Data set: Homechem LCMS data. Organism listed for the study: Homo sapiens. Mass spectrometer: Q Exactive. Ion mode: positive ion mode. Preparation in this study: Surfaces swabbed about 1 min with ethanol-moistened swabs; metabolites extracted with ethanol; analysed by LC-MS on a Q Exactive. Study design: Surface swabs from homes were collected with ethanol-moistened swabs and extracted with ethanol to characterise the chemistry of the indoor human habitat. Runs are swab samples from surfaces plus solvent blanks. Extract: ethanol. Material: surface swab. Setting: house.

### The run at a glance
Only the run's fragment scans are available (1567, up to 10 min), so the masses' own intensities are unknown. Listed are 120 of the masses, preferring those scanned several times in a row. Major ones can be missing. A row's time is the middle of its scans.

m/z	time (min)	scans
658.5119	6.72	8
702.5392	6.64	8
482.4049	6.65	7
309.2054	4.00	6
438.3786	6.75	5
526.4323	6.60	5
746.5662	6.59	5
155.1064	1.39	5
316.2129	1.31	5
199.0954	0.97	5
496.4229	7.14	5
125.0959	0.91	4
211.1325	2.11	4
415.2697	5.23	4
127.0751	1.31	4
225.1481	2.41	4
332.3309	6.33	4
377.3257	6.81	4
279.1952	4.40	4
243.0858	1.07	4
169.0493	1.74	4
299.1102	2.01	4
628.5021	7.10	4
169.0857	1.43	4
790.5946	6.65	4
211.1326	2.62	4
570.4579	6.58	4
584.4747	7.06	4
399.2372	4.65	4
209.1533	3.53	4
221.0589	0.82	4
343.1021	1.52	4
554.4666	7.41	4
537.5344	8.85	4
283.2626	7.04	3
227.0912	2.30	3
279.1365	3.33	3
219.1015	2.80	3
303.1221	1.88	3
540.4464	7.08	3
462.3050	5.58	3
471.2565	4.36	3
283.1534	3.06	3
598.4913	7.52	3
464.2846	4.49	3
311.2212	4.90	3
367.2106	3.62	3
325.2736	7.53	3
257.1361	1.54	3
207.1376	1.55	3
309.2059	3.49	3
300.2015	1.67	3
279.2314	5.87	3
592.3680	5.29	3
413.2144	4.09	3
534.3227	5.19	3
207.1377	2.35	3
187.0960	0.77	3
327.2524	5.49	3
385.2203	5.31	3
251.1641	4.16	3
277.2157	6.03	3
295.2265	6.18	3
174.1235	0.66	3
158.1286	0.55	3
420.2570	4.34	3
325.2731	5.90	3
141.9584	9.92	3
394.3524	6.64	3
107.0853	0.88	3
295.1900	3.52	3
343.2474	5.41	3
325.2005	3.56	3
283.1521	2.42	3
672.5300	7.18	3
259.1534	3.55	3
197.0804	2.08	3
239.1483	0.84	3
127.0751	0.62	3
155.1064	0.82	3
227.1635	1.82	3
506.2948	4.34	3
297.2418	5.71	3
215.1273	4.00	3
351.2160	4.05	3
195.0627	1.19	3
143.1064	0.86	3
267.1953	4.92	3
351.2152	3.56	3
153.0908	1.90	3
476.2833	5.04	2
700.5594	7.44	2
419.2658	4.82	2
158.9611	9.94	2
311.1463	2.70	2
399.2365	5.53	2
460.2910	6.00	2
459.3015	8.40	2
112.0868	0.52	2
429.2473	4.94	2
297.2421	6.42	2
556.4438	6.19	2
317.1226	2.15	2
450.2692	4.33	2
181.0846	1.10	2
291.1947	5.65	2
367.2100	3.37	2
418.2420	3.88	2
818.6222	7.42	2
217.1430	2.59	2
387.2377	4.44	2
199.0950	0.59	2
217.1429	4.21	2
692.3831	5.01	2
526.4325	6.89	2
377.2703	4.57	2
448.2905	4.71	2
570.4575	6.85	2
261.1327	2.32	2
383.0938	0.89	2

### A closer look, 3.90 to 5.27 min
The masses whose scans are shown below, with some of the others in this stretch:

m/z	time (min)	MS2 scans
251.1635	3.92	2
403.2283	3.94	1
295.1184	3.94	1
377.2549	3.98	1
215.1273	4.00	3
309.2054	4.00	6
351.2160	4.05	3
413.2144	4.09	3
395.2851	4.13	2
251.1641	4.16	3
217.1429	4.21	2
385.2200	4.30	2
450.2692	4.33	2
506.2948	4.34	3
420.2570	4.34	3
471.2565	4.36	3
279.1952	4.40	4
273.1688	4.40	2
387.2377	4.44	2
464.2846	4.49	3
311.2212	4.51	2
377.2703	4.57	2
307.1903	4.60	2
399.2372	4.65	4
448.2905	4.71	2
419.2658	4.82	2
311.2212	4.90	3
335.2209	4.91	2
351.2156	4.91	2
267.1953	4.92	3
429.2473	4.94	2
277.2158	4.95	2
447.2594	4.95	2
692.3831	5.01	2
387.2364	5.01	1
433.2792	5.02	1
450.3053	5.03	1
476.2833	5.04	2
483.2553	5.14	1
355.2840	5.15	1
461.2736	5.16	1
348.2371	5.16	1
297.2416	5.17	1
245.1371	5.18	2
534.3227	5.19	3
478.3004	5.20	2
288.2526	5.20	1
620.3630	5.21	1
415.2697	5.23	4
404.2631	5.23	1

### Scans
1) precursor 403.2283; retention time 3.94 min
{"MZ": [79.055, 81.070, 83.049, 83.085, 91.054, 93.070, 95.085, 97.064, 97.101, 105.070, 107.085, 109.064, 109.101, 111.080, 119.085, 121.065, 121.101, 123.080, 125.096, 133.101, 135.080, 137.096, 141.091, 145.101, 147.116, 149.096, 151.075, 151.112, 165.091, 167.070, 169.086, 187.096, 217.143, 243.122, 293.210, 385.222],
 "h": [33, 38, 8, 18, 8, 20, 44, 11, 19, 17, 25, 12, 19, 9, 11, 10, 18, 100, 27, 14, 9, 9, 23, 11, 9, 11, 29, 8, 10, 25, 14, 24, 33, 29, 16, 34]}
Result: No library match. Formula: undetermined. Low-mass fragments fit 151.112 C10H15O+, 149.096 C10H13O+, 147.116 C11H15+, 145.101 C11H13+, 141.091 C8H13O2+, 137.096 C9H13O+, 133.101 C10H13+, 123.080 C8H11O+, 121.101 C9H13+, 121.065 C8H9O+, 119.085 C9H11+, 109.101 C8H13+, 107.085 C8H11+, 105.070 C8H9+, 97.101 C7H13+, 95.085 C7H11+, 93.070 C7H9+, 91.054 C7H7+, 83.085 C6H11+, 83.049 C5H7O+, 81.070 C6H9+, 79.055 C6H7+.

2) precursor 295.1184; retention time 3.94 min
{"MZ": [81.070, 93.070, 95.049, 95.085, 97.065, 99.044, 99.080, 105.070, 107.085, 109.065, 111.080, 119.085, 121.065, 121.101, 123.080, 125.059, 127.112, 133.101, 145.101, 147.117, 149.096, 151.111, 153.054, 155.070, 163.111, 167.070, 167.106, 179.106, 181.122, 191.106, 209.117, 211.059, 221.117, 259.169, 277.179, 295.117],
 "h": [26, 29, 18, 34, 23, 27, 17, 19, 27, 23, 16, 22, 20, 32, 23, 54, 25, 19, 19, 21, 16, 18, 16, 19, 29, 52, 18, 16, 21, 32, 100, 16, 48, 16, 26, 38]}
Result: Tentative composition C15H19O6+.
Peak formulas, by exact mass:
  m/z 295.117 C15H19O6+ precursor
  m/z 221.117 C13H17O3+ loss of C2H2O3
  m/z 211.059 C10H11O5+ loss of C5H8O
  m/z 209.117 C12H17O3+ loss of C3H2O3
  m/z 191.106 C12H15O2+ loss of C3H4O4
  m/z 181.122 C11H17O2+ loss of C4H2O4
  m/z 179.106 C11H15O2+ loss of C4H4O4
  m/z 167.106 C10H15O2+ loss of C5H4O4
  m/z 167.070 C9H11O3+ loss of C6H8O3
  m/z 163.111 C11H15O+ loss of C4H4O5
  m/z 155.070 C8H11O3+ loss of C7H8O3
  m/z 153.054 C8H9O3+ loss of C7H10O3
  m/z 151.111 C10H15O+ loss of C5H4O5
  m/z 149.096 C10H13O+ loss of C5H6O5
  m/z 147.117 C11H15+ loss of C4H4O6
  m/z 145.101 C11H13+ loss of C4H6O6
  m/z 133.101 C10H13+ loss of C5H6O6
  m/z 127.112 C8H15O+ loss of C7H4O5
  m/z 125.059 C7H9O2+ loss of C8H10O4
  m/z 123.080 C8H11O+ loss of C7H8O5
  m/z 121.101 C9H13+ loss of C6H6O6
  m/z 121.065 C8H9O+ loss of C7H10O5
  m/z 119.085 C9H11+ loss of C6H8O6
  m/z 111.080 C7H11O+ loss of C8H8O5
  m/z 109.065 C7H9O+ loss of C8H10O5
  m/z 107.085 C8H11+ loss of C7H8O6
  m/z 105.070 C8H9+ loss of C7H10O6
  m/z 99.080 C6H11O+ loss of C9H8O5
  m/z 99.044 C5H7O2+ loss of C10H12O4
  m/z 97.065 C6H9O+ loss of C9H10O5
  m/z 95.085 C7H11+
  m/z 95.049 C6H7O+
  m/z 93.070 C7H9+
  m/z 81.070 C6H9+

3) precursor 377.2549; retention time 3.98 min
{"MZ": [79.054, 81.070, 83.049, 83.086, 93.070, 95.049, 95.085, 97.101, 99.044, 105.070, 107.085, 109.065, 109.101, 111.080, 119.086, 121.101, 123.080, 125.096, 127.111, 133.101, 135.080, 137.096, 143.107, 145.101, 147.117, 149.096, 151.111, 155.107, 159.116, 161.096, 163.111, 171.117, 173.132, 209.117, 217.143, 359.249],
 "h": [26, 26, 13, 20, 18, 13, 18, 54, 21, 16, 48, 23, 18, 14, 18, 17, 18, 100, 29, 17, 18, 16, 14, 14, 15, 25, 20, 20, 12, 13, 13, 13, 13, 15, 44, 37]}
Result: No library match. Candidate ion formulas, none certain: C20H33N4O3+ 0.12. Low-mass fragments fit 173.132 C13H17+, 171.117 C13H15+, 159.116 C12H15+, 155.107 C9H15O2+, 149.096 C10H13O+, 147.117 C11H15+, 145.101 C11H13+, 143.107 C8H15O2+, 137.096 C9H13O+, 133.101 C10H13+, 127.111 C8H15O+, 123.080 C8H11O+, 121.101 C9H13+, 119.086 C9H11+, 111.080 C7H11O+, 109.101 C8H13+, 109.065 C7H9O+, 107.085 C8H11+, 105.070 C8H9+, 99.044 C5H7O2+, 97.101 C7H13+, 95.085 C7H11+, 93.070 C7H9+, 83.086 C6H11+, 83.049 C5H7O+, 81.070 C6H9+, 79.054 C6H7+.

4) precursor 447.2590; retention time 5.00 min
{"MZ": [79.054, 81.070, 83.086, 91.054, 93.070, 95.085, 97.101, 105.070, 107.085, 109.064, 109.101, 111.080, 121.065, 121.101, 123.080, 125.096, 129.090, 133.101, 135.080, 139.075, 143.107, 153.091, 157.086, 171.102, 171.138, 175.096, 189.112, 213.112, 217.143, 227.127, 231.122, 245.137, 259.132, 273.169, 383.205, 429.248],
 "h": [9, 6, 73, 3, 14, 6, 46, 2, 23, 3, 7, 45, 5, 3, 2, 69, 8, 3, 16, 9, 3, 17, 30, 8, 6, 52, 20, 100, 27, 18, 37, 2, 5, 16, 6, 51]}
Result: Ion C22H39O9+, likely [M+H]+ of C22H38O9; structure open.
Peak formulas, by exact mass:
  m/z 429.248 C22H37O8+ loss of H2O
  m/z 383.205 C20H31O7+
  m/z 273.169 C14H25O5+ loss of C8H14O4
  m/z 231.122 C11H19O5+
  m/z 227.127 C12H19O4+
  m/z 217.143 C11H21O4+
  m/z 213.112 C11H17O4+
  m/z 189.112 C9H17O4+
  m/z 175.096 C8H15O4+
  m/z 171.138 C10H19O2+
  m/z 171.102 C9H15O3+
  m/z 157.086 C8H13O3+
  m/z 153.091 C9H13O2+
  m/z 139.075 C8H11O2+
  m/z 129.090 C7H13O2+
  m/z 121.065 C8H9O+
  m/z 111.080 C7H11O+
  m/z 109.101 C8H13+
  m/z 107.085 C8H11+
  m/z 97.101 C7H13+
  m/z 95.085 C7H11+
  m/z 93.070 C7H9+
  m/z 83.086 C6H11+
  m/z 81.070 C6H9+
  m/z 79.054 C6H7+

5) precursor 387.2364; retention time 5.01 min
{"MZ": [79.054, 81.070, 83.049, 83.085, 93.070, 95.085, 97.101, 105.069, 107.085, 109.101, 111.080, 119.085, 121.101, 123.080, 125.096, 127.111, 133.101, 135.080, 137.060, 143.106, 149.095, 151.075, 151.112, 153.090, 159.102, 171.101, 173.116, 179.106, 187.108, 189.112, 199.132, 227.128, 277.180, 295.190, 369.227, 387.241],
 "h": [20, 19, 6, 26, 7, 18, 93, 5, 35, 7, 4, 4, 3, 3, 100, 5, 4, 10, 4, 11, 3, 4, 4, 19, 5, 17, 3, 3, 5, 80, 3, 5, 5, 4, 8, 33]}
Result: Ion formula C20H35O7+; adduct and structure open.
Peak formulas, by exact mass:
  m/z 387.241 C20H35O7+ precursor
  m/z 369.227 C20H33O6+ loss of H2O
  m/z 277.180 C17H25O3+
  m/z 227.128 C12H19O4+ loss of C8H16O3
  m/z 189.112 C9H17O4+ loss of C11H18O3
  m/z 171.101 C9H15O3+
  m/z 159.102 C8H15O3+
  m/z 153.090 C9H13O2+
  m/z 143.106 C8H15O2+
  m/z 137.060 C8H9O2+
  m/z 127.111 C8H15O+
  m/z 111.080 C7H11O+
  m/z 109.101 C8H13+
  m/z 107.085 C8H11+
  m/z 105.069 C8H9+
  m/z 97.101 C7H13+
  m/z 95.085 C7H11+
  m/z 93.070 C7H9+
  m/z 83.085 C6H11+
  m/z 83.049 C5H7O+
  m/z 81.070 C6H9+
  m/z 79.054 C6H7+

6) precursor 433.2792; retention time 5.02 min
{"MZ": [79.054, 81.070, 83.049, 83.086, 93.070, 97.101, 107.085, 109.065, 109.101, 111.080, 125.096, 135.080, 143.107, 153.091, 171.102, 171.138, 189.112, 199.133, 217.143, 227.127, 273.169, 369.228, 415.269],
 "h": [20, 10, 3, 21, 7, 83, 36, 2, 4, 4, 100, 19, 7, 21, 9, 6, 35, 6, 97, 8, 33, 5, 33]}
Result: Tentative composition C22H41O8+.
Peak formulas, by exact mass:
  m/z 415.269 C22H39O7+ loss of H2O
  m/z 369.228 C20H33O6+
  m/z 273.169 C14H25O5+ loss of C8H16O3
  m/z 227.127 C12H19O4+
  m/z 217.143 C11H21O4+
  m/z 199.133 C11H19O3+
  m/z 189.112 C9H17O4+
  m/z 171.138 C10H19O2+
  m/z 171.102 C9H15O3+
  m/z 153.091 C9H13O2+
  m/z 143.107 C8H15O2+
  m/z 109.101 C8H13+
  m/z 107.085 C8H11+
  m/z 97.101 C7H13+
  m/z 93.070 C7H9+
  m/z 83.086 C6H11+
  m/z 81.070 C6H9+
  m/z 79.054 C6H7+

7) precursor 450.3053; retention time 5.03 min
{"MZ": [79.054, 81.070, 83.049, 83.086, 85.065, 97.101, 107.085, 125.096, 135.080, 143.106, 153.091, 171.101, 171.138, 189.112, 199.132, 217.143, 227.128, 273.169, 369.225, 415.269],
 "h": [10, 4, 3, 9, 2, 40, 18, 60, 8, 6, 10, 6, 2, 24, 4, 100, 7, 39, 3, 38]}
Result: Ion formula C22H44NO8+; adduct and structure open.
Peak formulas, by exact mass:
  m/z 415.269 C22H39O7+ loss of H2O + NH3
  m/z 273.169 C14H25O5+ loss of C8H19NO3
  m/z 227.128 C12H19O4+
  m/z 217.143 C11H21O4+
  m/z 189.112 C9H17O4+
  m/z 171.101 C9H15O3+
  m/z 153.091 C9H13O2+
  m/z 143.106 C8H15O2+
  m/z 107.085 C8H11+
  m/z 97.101 C7H13+
  m/z 83.086 C6H11+
  m/z 81.070 C6H9+
  m/z 79.054 C6H7+

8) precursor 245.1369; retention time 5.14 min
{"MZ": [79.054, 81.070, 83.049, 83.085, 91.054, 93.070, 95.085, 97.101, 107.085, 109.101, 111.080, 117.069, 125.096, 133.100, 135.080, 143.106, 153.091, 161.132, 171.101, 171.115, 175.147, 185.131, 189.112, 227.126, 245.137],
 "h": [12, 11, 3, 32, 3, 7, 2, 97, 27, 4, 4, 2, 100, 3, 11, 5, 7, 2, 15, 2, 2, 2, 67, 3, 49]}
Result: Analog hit: Diethyl 2-methyl-3-oxosuccinate | CCOC(=O)C(=O)C(C)C(=O)OCC | [M+H]+ | delta +42.0470 | +C3H6. 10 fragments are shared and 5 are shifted. Likely C12H20O5, observed as [M+H]+. Treat the relationship as a lead only.
Peak formulas, by exact mass:
  m/z 245.137 C12H21O5+ precursor
  m/z 189.112 C9H17O4+ loss of C3H4O
  m/z 171.101 C9H15O3+ loss of C3H6O2
  m/z 153.091 C9H13O2+ loss of C3H8O3
  m/z 111.080 C7H11O+ loss of C5H10O4
  m/z 109.101 C8H13+ loss of C4H8O5
  m/z 107.085 C8H11+ loss of C4H10O5
  m/z 97.101 C7H13+ loss of C5H8O5
  m/z 93.070 C7H9+ loss of C5H12O5
  m/z 83.085 C6H11+ loss of C6H10O5
  m/z 81.070 C6H9+ loss of C6H12O5
  m/z 79.054 C6H7+ loss of C6H14O5

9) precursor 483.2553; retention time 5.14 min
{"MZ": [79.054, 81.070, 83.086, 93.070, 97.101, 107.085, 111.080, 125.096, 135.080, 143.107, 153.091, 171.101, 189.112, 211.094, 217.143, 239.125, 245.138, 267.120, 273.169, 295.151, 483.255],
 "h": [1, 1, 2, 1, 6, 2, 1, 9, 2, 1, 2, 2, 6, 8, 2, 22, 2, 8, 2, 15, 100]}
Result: Ion C23H40NaO9+, likely [M+Na]+ of C23H40O9; structure open.
Structure candidates for C23H40O9 [M+Na]+, most likely first:
  CCOC(=O)CCCCCCCC(=O)OCC(CO)OC(=O)CCCCCCCC(=O)O (in silico) (0.07)
  CCOC(=O)CCCCCCCC(=O)OCC(O)COC(=O)CCCCCCCC(=O)O (in silico) (0.03)
  not listed (0.90)
Peak formulas, by exact mass:
  m/z 483.255 C23H40NaO9+ precursor
  m/z 295.151 C14H24NaO5+ loss of C9H16O4
  m/z 273.169 C14H25O5+
  m/z 267.120 C12H20NaO5+
  m/z 245.138 C12H21O5+
  m/z 239.125 C11H20NaO4+
  m/z 217.143 C11H21O4+
  m/z 211.094 C9H16NaO4+
  m/z 189.112 C9H17O4+
  m/z 171.101 C9H15O3+
  m/z 153.091 C9H13O2+
  m/z 107.085 C8H11+
  m/z 97.101 C7H13+
  m/z 83.086 C6H11+

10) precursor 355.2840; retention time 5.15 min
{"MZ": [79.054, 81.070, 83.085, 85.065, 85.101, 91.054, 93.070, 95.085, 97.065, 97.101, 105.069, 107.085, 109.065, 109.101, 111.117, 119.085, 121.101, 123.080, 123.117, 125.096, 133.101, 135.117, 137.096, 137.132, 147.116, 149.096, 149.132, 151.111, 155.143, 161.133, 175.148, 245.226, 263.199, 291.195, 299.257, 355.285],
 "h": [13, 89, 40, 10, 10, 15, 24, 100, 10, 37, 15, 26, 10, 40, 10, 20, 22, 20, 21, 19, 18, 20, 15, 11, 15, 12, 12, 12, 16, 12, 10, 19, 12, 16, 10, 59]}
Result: Ion formula C21H39O4+; adduct and structure open.
Peak formulas, by exact mass:
  m/z 355.285 C21H39O4+ precursor
  m/z 299.257 C18H35O3+ loss of C3H4O
  m/z 245.226 C18H29+
  m/z 175.148 C13H19+
  m/z 161.133 C12H17+
  m/z 155.143 C10H19O+
  m/z 151.111 C10H15O+
  m/z 149.132 C11H17+
  m/z 149.096 C10H13O+
  m/z 147.116 C11H15+
  m/z 137.132 C10H17+
  m/z 137.096 C9H13O+
  m/z 135.117 C10H15+
  m/z 133.101 C10H13+
  m/z 123.117 C9H15+
  m/z 123.080 C8H11O+
  m/z 121.101 C9H13+
  m/z 119.085 C9H11+
  m/z 111.117 C8H15+
  m/z 109.101 C8H13+
  m/z 109.065 C7H9O+
  m/z 107.085 C8H11+
  m/z 105.069 C8H9+
  m/z 97.101 C7H13+
  m/z 97.065 C6H9O+
  m/z 95.085 C7H11+
  m/z 93.070 C7H9+
  m/z 91.054 C7H7+
  m/z 85.101 C6H13+
  m/z 85.065 C5H9O+
  m/z 83.085 C6H11+
  m/z 81.070 C6H9+
  m/z 79.054 C6H7+

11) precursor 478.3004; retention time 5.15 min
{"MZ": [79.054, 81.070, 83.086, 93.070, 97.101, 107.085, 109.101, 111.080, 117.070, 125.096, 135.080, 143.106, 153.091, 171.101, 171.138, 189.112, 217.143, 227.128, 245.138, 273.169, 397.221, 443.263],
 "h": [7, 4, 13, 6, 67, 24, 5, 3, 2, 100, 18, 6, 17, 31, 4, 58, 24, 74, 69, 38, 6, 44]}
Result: Elutes with scan 9, and the two masses fit one molecule, C23H40O9, as [M+Na]+ there and [M+NH4]+ here. That would make the ion C23H44NO9+.
Structure candidates for C23H40O9 [M+NH4]+, most likely first:
  CCOC(=O)CCCCCCCC(=O)OCC(O)COC(=O)CCCCCCCC(=O)O (in silico) (0.08)
  CCOC(=O)CCCCCCCC(=O)OCC(CO)OC(=O)CCCCCCCC(=O)O (in silico) (0.06)
  CCOC(=O)CCCCCCCC(=O)OC(CO)COC(=O)CCCCCCCC(=O)O (in silico) (0.03)
  not listed (0.83)
Peak formulas, by exact mass:
  m/z 443.263 C23H39O8+ loss of H2O + NH3
  m/z 397.221 C21H33O7+
  m/z 273.169 C14H25O5+
  m/z 245.138 C12H21O5+
  m/z 227.128 C12H19O4+
  m/z 217.143 C11H21O4+
  m/z 189.112 C9H17O4+
  m/z 171.101 C9H15O3+
  m/z 153.091 C9H13O2+
  m/z 143.106 C8H15O2+
  m/z 109.101 C8H13+
  m/z 107.085 C8H11+
  m/z 97.101 C7H13+
  m/z 93.070 C7H9+
  m/z 83.086 C6H11+
  m/z 81.070 C6H9+
  m/z 79.054 C6H7+

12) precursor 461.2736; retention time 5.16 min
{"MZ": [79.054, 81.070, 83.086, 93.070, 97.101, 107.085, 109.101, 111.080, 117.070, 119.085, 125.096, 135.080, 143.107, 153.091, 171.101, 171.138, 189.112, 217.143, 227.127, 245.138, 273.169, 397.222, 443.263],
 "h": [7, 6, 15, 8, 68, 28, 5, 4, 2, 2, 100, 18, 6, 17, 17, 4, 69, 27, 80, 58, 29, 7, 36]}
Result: Elutes with scan 9, and together they fit one molecule, C23H40O9, as [M+Na]+ there and [M+H]+ here. The ion is then C23H41O9+.
Peak formulas, by exact mass:
  m/z 443.263 C23H39O8+ loss of H2O
  m/z 397.222 C21H33O7+
  m/z 273.169 C14H25O5+ loss of C9H16O4
  m/z 245.138 C12H21O5+
  m/z 227.127 C12H19O4+
  m/z 217.143 C11H21O4+
  m/z 189.112 C9H17O4+
  m/z 171.138 C10H19O2+
  m/z 171.101 C9H15O3+
  m/z 153.091 C9H13O2+
  m/z 143.107 C8H15O2+
  m/z 109.101 C8H13+
  m/z 107.085 C8H11+
  m/z 97.101 C7H13+
  m/z 93.070 C7H9+
  m/z 83.086 C6H11+
  m/z 81.070 C6H9+
  m/z 79.054 C6H7+

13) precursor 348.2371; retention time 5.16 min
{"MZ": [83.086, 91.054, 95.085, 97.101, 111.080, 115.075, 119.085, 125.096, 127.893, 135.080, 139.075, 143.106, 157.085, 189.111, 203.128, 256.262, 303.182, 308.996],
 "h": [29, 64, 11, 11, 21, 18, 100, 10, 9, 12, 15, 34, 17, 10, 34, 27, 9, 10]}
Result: Tentative composition C17H34NO6+.
Peak formulas, by exact mass:
  m/z 203.128 C10H19O4+ loss of C7H15NO2
  m/z 189.111 C9H17O4+ loss of C8H17NO2
  m/z 157.085 C8H13O3+ loss of C9H21NO3
  m/z 143.106 C8H15O2+
  m/z 139.075 C8H11O2+
  m/z 119.085 C9H11+
  m/z 115.075 C6H11O2+
  m/z 111.080 C7H11O+
  m/z 97.101 C7H13+
  m/z 95.085 C7H11+
  m/z 91.054 C7H7+
  m/z 83.086 C6H11+

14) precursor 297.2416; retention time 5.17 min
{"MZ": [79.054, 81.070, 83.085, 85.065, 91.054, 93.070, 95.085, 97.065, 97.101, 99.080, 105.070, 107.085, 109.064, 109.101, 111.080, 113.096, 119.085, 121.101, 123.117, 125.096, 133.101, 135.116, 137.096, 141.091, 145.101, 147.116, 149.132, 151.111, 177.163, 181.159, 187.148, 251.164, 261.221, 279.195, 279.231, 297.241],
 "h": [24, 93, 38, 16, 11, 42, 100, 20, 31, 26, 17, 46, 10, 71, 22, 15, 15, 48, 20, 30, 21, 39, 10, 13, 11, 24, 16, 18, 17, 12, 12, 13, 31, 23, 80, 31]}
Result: Ion formula C18H33O3+; adduct and structure open.
Peak formulas, by exact mass:
  m/z 297.241 C18H33O3+ precursor
  m/z 279.231 C18H31O2+ loss of H2O
  m/z 261.221 C18H29O+ loss of 2 H2O
  m/z 181.159 C12H21O+ loss of C6H12O2
  m/z 177.163 C13H21+ loss of C5H12O3
  m/z 151.111 C10H15O+ loss of C8H18O2
  m/z 149.132 C11H17+ loss of C7H16O3
  m/z 147.116 C11H15+
  m/z 145.101 C11H13+
  m/z 141.091 C8H13O2+ loss of C10H20O
  m/z 137.096 C9H13O+ loss of C9H20O2
  m/z 135.116 C10H15+ loss of C8H18O3
  m/z 133.101 C10H13+
  m/z 123.117 C9H15+ loss of C9H18O3
  m/z 121.101 C9H13+ loss of C9H20O3
  m/z 119.085 C9H11+
  m/z 113.096 C7H13O+ loss of C11H20O2
  m/z 111.080 C7H11O+ loss of C11H22O2
  m/z 109.101 C8H13+ loss of C10H20O3
  m/z 109.064 C7H9O+ loss of C11H24O2
  m/z 107.085 C8H11+ loss of C10H22O3
  m/z 105.070 C8H9+
  m/z 99.080 C6H11O+ loss of C12H22O2
  m/z 97.101 C7H13+
  m/z 97.065 C6H9O+
  m/z 95.085 C7H11+
  m/z 93.070 C7H9+
  m/z 91.054 C7H7+
  m/z 85.065 C5H9O+
  m/z 83.085 C6H11+
  m/z 81.070 C6H9+
  m/z 79.054 C6H7+

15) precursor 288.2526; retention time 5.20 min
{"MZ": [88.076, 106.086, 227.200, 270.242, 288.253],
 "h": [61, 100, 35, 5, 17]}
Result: Lauryl diethanolamide, CCCCCCCCCCCC(=O)N(CCO)CCO or a close isomer (C16H33NO3, [M+H]+).
Structure candidates for C16H33NO3 [M+H]+, most likely first:
  Lauryl diethanolamide, CCCCCCCCCCCC(=O)N(CCO)CCO (0.16)
  not listed (0.84)
Peak formulas, by exact mass:
  m/z 288.253 C16H34NO3+ precursor
  m/z 270.242 C16H32NO2+ loss of H2O
  m/z 227.200 C14H27O2+ loss of C2H7NO
  m/z 106.086 C4H12NO2+ loss of C12H22O
  m/z 88.076 C4H10NO+

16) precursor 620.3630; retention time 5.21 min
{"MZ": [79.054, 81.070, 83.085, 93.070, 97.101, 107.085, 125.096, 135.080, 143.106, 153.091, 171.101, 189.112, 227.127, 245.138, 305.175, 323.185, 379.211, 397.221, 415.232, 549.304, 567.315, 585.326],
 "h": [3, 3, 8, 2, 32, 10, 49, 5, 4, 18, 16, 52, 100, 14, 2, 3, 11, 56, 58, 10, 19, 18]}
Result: Tentative composition C30H54NO12+.
Peak formulas, by exact mass:
  m/z 585.326 C30H49O11+ loss of H2O + NH3
  m/z 567.315 C30H47O10+ loss of 2 H2O + NH3
  m/z 549.304 C30H45O9+
  m/z 415.232 C21H35O8+
  m/z 397.221 C21H33O7+
  m/z 245.138 C12H21O5+
  m/z 227.127 C12H19O4+
  m/z 189.112 C9H17O4+
  m/z 171.101 C9H15O3+
  m/z 153.091 C9H13O2+
  m/z 107.085 C8H11+
  m/z 97.101 C7H13+
  m/z 83.085 C6H11+

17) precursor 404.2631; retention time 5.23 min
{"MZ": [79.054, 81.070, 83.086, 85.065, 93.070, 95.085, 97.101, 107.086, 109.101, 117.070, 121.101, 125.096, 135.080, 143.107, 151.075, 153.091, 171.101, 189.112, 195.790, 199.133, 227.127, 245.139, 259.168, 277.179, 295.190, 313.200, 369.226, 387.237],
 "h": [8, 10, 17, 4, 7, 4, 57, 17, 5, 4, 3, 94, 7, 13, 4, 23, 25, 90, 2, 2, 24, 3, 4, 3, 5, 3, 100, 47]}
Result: Ion C20H38NO7+, likely [M+NH4]+ of C20H34O7; structure open.
Peak formulas, by exact mass:
  m/z 387.237 C20H35O7+ loss of NH3
  m/z 369.226 C20H33O6+ loss of H2O + NH3
  m/z 295.190 C17H27O4+
  m/z 227.127 C12H19O4+ loss of C8H19NO3
  m/z 189.112 C9H17O4+
  m/z 171.101 C9H15O3+
  m/z 153.091 C9H13O2+
  m/z 143.107 C8H15O2+
  m/z 109.101 C8H13+
  m/z 107.086 C8H11+
  m/z 97.101 C7H13+
  m/z 93.070 C7H9+
  m/z 83.086 C6H11+
  m/z 81.070 C6H9+
  m/z 79.054 C6H7+

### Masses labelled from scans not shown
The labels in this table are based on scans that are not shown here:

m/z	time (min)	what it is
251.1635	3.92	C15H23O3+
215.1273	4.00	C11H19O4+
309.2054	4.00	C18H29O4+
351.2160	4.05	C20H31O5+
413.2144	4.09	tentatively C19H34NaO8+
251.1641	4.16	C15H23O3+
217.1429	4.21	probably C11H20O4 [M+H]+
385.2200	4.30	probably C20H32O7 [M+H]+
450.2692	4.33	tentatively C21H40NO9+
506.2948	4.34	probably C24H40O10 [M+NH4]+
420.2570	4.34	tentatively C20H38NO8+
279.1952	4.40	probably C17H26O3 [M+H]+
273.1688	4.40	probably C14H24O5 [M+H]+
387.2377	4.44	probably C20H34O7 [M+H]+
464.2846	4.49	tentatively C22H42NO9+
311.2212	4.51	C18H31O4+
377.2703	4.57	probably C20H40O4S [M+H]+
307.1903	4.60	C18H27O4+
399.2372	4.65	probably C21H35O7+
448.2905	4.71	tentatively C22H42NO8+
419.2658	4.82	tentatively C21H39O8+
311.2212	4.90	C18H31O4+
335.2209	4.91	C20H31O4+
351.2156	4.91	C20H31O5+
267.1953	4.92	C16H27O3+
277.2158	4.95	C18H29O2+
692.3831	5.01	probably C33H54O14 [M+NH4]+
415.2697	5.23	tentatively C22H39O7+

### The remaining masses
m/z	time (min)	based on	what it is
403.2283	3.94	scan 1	unassigned
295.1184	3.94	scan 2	tentatively C15H19O6+
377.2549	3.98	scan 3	unassigned
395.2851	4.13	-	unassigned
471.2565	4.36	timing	probably [M+H-H2O]+ of the molecule that gives 506.2948 (C24H40O10)
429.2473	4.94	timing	probably [M+H-H2O]+ of the molecule that gives 447.2594 (C22H38O9)
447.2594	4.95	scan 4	probably C22H38O9 [M+H]+
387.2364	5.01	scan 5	C20H35O7+
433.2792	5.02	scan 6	tentatively C22H41O8+
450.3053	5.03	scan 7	C22H44NO8+
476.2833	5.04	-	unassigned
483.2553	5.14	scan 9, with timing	probably [M+Na]+ of the molecule that gives 461.2736 (C23H40O9)
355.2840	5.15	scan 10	C21H39O4+
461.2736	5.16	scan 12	probably C23H40O9 [M+H]+
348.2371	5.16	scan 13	tentatively C17H34NO6+
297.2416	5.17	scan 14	C18H33O3+
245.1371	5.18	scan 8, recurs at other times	probably C12H20O5 [M+H]+ (perhaps background, or a peak's tail)
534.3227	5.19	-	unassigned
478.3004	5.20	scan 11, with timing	probably [M+NH4]+ of the molecule that gives 461.2736 (C23H40O9)
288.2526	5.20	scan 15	Lauryl diethanolamide or an isomer, C16H33NO3 [M+H]+, usually a lab contaminant
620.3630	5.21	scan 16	tentatively C30H54NO12+
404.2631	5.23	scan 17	probably C20H34O7 [M+NH4]+

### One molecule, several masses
- At 4.34 min, 2 masses probably come from one molecule, C24H40O10: 506.2948 [M+NH4]+ and 471.2565 [M+H-H2O]+.
- At 4.95 min, 2 masses probably come from one molecule, C22H38O9: 447.2594 [M+H]+ and 429.2473 [M+H-H2O]+.
- At 5.16 min, 3 masses probably come from one molecule, C23H40O9: 461.2736 [M+H]+, 483.2553 [M+Na]+ and 478.3004 [M+NH4]+.